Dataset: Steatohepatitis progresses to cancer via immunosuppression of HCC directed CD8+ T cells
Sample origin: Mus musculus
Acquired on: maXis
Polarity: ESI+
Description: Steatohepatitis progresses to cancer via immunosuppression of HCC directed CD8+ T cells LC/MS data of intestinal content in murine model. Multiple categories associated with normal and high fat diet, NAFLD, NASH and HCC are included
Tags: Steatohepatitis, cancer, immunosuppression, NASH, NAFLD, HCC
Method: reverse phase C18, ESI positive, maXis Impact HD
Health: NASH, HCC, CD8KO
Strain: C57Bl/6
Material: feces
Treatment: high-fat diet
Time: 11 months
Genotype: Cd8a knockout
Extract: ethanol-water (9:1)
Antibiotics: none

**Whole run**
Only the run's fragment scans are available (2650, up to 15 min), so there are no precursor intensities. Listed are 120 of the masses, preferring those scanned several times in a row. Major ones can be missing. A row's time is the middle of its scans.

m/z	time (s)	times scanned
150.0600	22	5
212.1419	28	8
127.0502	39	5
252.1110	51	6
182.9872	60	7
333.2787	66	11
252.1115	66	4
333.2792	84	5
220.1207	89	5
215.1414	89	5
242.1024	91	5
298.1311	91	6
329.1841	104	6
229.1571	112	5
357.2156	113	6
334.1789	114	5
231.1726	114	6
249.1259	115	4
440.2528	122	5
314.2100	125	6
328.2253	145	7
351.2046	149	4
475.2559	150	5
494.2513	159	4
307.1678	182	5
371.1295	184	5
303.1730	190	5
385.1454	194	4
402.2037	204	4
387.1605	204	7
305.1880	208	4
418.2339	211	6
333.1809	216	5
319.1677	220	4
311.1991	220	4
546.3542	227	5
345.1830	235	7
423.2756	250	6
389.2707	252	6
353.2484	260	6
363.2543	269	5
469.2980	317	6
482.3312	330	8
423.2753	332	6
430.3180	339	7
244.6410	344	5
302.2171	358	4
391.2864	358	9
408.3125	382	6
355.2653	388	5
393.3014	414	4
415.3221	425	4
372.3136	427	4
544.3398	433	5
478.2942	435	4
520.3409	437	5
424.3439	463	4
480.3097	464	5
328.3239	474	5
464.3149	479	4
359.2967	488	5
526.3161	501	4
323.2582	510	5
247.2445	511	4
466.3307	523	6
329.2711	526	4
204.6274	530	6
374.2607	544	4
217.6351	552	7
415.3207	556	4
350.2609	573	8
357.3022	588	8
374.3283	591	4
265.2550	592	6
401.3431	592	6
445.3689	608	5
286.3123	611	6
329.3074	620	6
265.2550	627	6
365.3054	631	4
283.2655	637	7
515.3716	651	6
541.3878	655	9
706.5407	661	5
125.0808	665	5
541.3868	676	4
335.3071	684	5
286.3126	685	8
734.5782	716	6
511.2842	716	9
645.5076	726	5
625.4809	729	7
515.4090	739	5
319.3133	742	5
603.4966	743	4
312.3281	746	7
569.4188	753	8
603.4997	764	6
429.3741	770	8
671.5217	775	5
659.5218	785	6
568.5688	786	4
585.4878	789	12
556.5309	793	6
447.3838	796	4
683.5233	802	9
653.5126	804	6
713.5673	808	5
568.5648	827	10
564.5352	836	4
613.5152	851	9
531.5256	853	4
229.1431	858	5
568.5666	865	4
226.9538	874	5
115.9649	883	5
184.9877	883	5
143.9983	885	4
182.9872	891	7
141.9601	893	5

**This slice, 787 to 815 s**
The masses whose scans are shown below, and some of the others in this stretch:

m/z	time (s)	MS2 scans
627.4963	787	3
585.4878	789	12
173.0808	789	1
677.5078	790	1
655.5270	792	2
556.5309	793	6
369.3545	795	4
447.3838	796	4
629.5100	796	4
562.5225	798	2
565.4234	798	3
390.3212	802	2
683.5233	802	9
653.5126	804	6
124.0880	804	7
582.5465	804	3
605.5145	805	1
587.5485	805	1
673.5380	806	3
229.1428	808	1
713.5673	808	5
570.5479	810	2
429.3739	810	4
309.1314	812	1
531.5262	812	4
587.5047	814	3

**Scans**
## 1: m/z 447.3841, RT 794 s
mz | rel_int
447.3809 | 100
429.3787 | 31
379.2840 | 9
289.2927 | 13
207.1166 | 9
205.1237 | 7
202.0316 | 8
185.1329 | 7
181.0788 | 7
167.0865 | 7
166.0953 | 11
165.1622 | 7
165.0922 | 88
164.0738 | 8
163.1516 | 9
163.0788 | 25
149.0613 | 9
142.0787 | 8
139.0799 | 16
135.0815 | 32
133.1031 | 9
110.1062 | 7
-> Ion formula C29H51O3+; adduct and structure open.
Annotated peaks:
  m/z 133.1031 C10H13+
  m/z 135.0815 C9H11O+
  m/z 149.0613 C9H9O2+
  m/z 165.0922 C10H13O2+
  m/z 167.0865 C13H11+
  m/z 185.1329 C14H17+
  m/z 205.1237 C13H17O2+
  m/z 289.2927 C21H37+
  m/z 429.3787 C29H49O2+ (loss of H2O)

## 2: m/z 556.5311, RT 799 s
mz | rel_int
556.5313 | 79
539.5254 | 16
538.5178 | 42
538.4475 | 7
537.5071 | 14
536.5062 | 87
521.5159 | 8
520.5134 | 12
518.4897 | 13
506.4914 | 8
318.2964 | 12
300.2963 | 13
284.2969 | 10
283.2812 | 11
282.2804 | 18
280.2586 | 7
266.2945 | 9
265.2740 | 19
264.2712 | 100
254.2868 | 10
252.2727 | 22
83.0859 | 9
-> A weak lead: Cer 34:0;O3, C34H69NO4, [M+H]+.
Annotated peaks:
  m/z 83.0859 C6H11+
  m/z 252.2727 C17H34N+
  m/z 254.2868 C17H36N+
  m/z 264.2712 C18H34N+
  m/z 282.2804 C18H36NO+
  m/z 284.2969 C18H38NO+
  m/z 506.4914 C33H64NO2+
  m/z 520.5134 C34H66NO2+ (loss of 2 H2O)
  m/z 538.5178 C34H68NO3+ (loss of H2O)
  m/z 556.5313 C34H70NO4+ (precursor)

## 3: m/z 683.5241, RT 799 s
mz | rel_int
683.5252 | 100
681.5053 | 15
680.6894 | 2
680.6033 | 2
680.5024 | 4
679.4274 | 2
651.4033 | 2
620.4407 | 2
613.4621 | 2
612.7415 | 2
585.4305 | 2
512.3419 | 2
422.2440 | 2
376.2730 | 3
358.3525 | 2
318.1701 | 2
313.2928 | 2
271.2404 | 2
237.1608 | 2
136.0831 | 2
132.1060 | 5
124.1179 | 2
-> Best ion formula, uncertain: C43H71O6+. A better scan would help confirm this.

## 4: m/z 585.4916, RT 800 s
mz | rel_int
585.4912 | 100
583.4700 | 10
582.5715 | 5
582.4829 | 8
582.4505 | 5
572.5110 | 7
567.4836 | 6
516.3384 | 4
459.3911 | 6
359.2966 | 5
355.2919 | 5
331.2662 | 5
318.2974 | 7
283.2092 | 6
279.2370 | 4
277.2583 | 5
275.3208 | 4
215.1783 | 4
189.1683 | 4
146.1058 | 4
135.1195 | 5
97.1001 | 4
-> Best ion formula, uncertain: C38H65O4+. A better scan would help confirm this.

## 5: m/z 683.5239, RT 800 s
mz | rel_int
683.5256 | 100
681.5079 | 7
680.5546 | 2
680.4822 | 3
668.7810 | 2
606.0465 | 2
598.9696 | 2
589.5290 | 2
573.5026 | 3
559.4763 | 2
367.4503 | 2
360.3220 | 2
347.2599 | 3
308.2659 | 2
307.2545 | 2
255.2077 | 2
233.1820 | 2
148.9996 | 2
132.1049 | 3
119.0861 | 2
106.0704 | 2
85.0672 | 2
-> Best ion formula, uncertain: C43H71O6+. A better scan would help confirm this.

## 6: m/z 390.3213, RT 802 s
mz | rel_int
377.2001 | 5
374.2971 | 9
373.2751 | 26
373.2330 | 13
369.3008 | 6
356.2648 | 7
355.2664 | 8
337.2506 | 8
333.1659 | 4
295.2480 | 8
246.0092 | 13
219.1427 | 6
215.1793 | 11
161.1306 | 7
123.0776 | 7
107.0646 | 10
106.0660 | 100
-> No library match. Candidate ion formulas, none certain: C28H40N+ 0.15.

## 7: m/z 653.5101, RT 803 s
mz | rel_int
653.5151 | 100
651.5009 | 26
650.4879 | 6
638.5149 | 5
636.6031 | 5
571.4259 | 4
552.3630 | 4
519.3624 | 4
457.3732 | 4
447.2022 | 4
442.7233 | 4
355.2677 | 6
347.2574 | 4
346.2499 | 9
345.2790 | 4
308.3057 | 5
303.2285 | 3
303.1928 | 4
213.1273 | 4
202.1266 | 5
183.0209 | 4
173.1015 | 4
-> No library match. Formula: undetermined.

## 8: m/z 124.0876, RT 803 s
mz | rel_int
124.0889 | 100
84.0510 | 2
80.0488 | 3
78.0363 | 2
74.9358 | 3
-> Ion C6H10N3+, likely [M+H]+ of C6H9N3; structure open.

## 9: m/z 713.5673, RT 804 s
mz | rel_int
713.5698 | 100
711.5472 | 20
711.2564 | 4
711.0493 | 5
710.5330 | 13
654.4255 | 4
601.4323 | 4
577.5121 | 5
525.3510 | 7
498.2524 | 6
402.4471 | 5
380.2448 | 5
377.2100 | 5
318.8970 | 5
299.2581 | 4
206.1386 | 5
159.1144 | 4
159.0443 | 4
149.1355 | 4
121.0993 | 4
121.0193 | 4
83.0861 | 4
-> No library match. Formula: undetermined. Small ions: 149.1355 C11H17+, 83.0861 C6H11+.

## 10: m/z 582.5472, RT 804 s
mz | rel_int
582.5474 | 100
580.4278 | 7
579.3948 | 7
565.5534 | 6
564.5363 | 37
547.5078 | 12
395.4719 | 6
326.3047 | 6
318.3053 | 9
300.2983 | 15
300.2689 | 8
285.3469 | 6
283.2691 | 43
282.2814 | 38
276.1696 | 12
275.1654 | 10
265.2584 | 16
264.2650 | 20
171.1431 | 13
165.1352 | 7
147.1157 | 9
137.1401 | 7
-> Best ion formula, uncertain: C36H72NO4+.

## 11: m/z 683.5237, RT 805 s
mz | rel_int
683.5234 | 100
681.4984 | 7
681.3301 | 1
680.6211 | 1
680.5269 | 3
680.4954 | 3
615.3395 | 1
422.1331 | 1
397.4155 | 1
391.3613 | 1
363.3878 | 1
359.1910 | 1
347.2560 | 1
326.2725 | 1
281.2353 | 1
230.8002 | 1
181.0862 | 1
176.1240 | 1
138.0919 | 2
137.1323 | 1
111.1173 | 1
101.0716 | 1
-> Best ion formula, uncertain: C43H71O6+. A better scan would help confirm this.

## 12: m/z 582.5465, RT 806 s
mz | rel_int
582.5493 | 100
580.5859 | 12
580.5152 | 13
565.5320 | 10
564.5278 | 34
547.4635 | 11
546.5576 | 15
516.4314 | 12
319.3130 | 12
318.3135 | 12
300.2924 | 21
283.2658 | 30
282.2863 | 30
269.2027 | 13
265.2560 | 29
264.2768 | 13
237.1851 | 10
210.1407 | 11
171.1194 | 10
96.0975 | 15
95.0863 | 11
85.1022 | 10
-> Best ion formula, uncertain: C36H72NO4+.

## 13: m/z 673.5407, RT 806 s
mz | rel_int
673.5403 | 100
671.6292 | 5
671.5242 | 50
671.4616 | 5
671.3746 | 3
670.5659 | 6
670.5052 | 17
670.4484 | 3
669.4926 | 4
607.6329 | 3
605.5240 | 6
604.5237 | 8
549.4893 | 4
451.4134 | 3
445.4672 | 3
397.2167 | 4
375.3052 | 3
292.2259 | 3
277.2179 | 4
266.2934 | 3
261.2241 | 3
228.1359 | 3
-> Best ion formula, uncertain: C42H73O6+. A better scan would help confirm this.

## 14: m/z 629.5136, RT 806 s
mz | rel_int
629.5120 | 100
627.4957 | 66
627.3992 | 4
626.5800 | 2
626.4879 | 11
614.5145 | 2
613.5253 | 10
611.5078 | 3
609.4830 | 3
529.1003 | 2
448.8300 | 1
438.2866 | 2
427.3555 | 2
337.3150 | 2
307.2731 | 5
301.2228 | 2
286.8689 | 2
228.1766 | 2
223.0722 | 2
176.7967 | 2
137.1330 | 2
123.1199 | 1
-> Best ion formula, uncertain: C38H70NaO5+.

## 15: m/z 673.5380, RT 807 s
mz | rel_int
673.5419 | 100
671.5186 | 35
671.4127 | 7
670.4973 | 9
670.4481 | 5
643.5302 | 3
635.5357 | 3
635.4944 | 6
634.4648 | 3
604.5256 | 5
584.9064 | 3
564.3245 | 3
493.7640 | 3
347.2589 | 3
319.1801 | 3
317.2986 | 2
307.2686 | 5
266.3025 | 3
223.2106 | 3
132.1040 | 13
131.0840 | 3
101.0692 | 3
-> Best ion formula, uncertain: C42H73O6+. A better scan would help confirm this.

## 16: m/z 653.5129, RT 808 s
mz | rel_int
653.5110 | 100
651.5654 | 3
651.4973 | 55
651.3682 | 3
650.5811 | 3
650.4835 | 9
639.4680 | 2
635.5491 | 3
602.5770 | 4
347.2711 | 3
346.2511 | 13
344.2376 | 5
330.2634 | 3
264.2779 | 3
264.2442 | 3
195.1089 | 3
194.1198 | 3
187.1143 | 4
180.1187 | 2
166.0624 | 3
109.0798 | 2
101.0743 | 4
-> Best ion formula, uncertain: C40H70NaO5+. Another ion of the same compound would help confirm this.

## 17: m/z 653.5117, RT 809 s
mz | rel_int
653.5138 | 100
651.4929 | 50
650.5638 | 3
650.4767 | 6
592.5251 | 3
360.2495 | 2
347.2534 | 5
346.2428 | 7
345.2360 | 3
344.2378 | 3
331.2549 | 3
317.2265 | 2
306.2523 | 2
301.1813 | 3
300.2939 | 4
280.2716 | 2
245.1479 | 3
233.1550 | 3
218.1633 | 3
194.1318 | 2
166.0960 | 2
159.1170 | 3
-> Best ion formula, uncertain: C40H70NaO5+. Another ion of the same compound would help confirm this.

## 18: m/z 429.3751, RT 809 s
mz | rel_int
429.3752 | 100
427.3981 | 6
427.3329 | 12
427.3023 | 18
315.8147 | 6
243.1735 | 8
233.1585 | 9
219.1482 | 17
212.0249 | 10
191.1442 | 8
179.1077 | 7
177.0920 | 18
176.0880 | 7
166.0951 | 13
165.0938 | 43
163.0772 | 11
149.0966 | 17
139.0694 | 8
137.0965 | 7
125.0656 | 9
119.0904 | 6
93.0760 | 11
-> Best ion formula, uncertain: C29H49O2+.

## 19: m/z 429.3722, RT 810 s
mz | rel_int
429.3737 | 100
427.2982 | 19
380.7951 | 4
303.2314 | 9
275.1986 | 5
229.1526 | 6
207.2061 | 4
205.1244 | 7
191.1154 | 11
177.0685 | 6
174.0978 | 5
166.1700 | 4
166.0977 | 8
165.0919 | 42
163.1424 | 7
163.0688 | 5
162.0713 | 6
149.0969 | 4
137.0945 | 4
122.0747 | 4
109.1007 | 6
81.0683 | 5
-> Best ion formula, uncertain: C29H49O2+.

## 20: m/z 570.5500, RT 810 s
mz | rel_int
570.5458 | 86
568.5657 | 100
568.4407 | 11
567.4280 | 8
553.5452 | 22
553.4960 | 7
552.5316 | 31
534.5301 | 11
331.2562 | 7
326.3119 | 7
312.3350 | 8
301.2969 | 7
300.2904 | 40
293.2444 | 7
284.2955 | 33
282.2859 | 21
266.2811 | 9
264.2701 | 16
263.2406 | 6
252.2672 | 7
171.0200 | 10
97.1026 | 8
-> Ion formula C35H72NO4+; adduct and structure open. A better scan would help confirm this.

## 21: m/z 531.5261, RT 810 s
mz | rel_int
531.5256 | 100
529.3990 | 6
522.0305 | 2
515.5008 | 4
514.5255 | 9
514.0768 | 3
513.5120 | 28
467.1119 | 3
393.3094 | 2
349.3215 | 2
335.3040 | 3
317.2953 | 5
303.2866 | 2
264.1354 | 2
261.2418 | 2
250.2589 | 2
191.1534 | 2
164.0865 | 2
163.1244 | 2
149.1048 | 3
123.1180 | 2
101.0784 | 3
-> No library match. Candidate ion formulas, none certain: C35H67N2O+ 0.72. The first would be C35H66N2O as [M+H]+. Assuming C35H67N2O+: fragment formulas: 515.5008 C34H63N2O+, 513.5120 C35H65N2+, 349.3215 C22H41N2O+, 317.2953 C21H37N2+, 163.1244 C10H15N2+, 123.1180 C9H15+.

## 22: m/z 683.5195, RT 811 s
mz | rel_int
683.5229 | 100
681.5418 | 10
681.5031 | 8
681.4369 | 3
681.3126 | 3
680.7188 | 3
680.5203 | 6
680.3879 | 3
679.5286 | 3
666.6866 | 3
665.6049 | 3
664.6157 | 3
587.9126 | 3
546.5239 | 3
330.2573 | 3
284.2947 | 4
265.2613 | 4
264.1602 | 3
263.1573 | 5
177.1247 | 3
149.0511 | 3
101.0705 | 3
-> Best ion formula, uncertain: C43H71O6+. A better scan would help confirm this.

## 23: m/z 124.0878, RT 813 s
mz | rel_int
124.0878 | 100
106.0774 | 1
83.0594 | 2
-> Ion formula C6H10N3+; adduct and structure open. A better scan would help confirm this.
Annotated peaks:
  m/z 83.0594 C4H7N2+ (loss of C2H3N)
  m/z 124.0878 C6H10N3+ (precursor)

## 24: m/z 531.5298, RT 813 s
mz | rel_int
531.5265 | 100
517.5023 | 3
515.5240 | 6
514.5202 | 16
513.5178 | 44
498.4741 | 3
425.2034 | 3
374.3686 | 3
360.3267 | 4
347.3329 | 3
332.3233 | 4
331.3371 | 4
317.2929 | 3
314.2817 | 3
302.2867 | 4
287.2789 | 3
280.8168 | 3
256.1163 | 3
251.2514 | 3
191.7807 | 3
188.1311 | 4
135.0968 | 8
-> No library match. Candidate ion formulas, none certain: C35H67N2O+ 0.23. Precursor loses H2O to 513.5178.

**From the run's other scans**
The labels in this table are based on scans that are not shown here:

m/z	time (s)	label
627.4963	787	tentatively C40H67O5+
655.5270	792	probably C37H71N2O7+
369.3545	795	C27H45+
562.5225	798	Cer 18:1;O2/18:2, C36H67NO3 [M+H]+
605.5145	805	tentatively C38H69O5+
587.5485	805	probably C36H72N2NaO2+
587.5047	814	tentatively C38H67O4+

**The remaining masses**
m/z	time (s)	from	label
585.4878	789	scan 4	tentatively C38H65O4+
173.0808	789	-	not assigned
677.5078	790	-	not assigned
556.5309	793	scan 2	tentatively Cer 34:0;O3, C34H69NO4 [M+H]+
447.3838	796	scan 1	C29H51O3+
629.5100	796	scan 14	tentatively C38H70NaO5+
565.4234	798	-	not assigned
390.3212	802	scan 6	not assigned
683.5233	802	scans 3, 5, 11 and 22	tentatively C43H71O6+
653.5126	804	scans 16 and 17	tentatively C40H70NaO5+
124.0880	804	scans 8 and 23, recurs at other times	probably C6H9N3 [M+H]+ (perhaps background, or a peak's tail)
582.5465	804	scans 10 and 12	tentatively C36H72NO4+
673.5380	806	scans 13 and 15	tentatively C42H73O6+
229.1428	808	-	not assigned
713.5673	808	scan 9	not assigned
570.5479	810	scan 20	probably C35H72NO4+
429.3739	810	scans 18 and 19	tentatively C29H49O2+
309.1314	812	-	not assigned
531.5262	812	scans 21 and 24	not assigned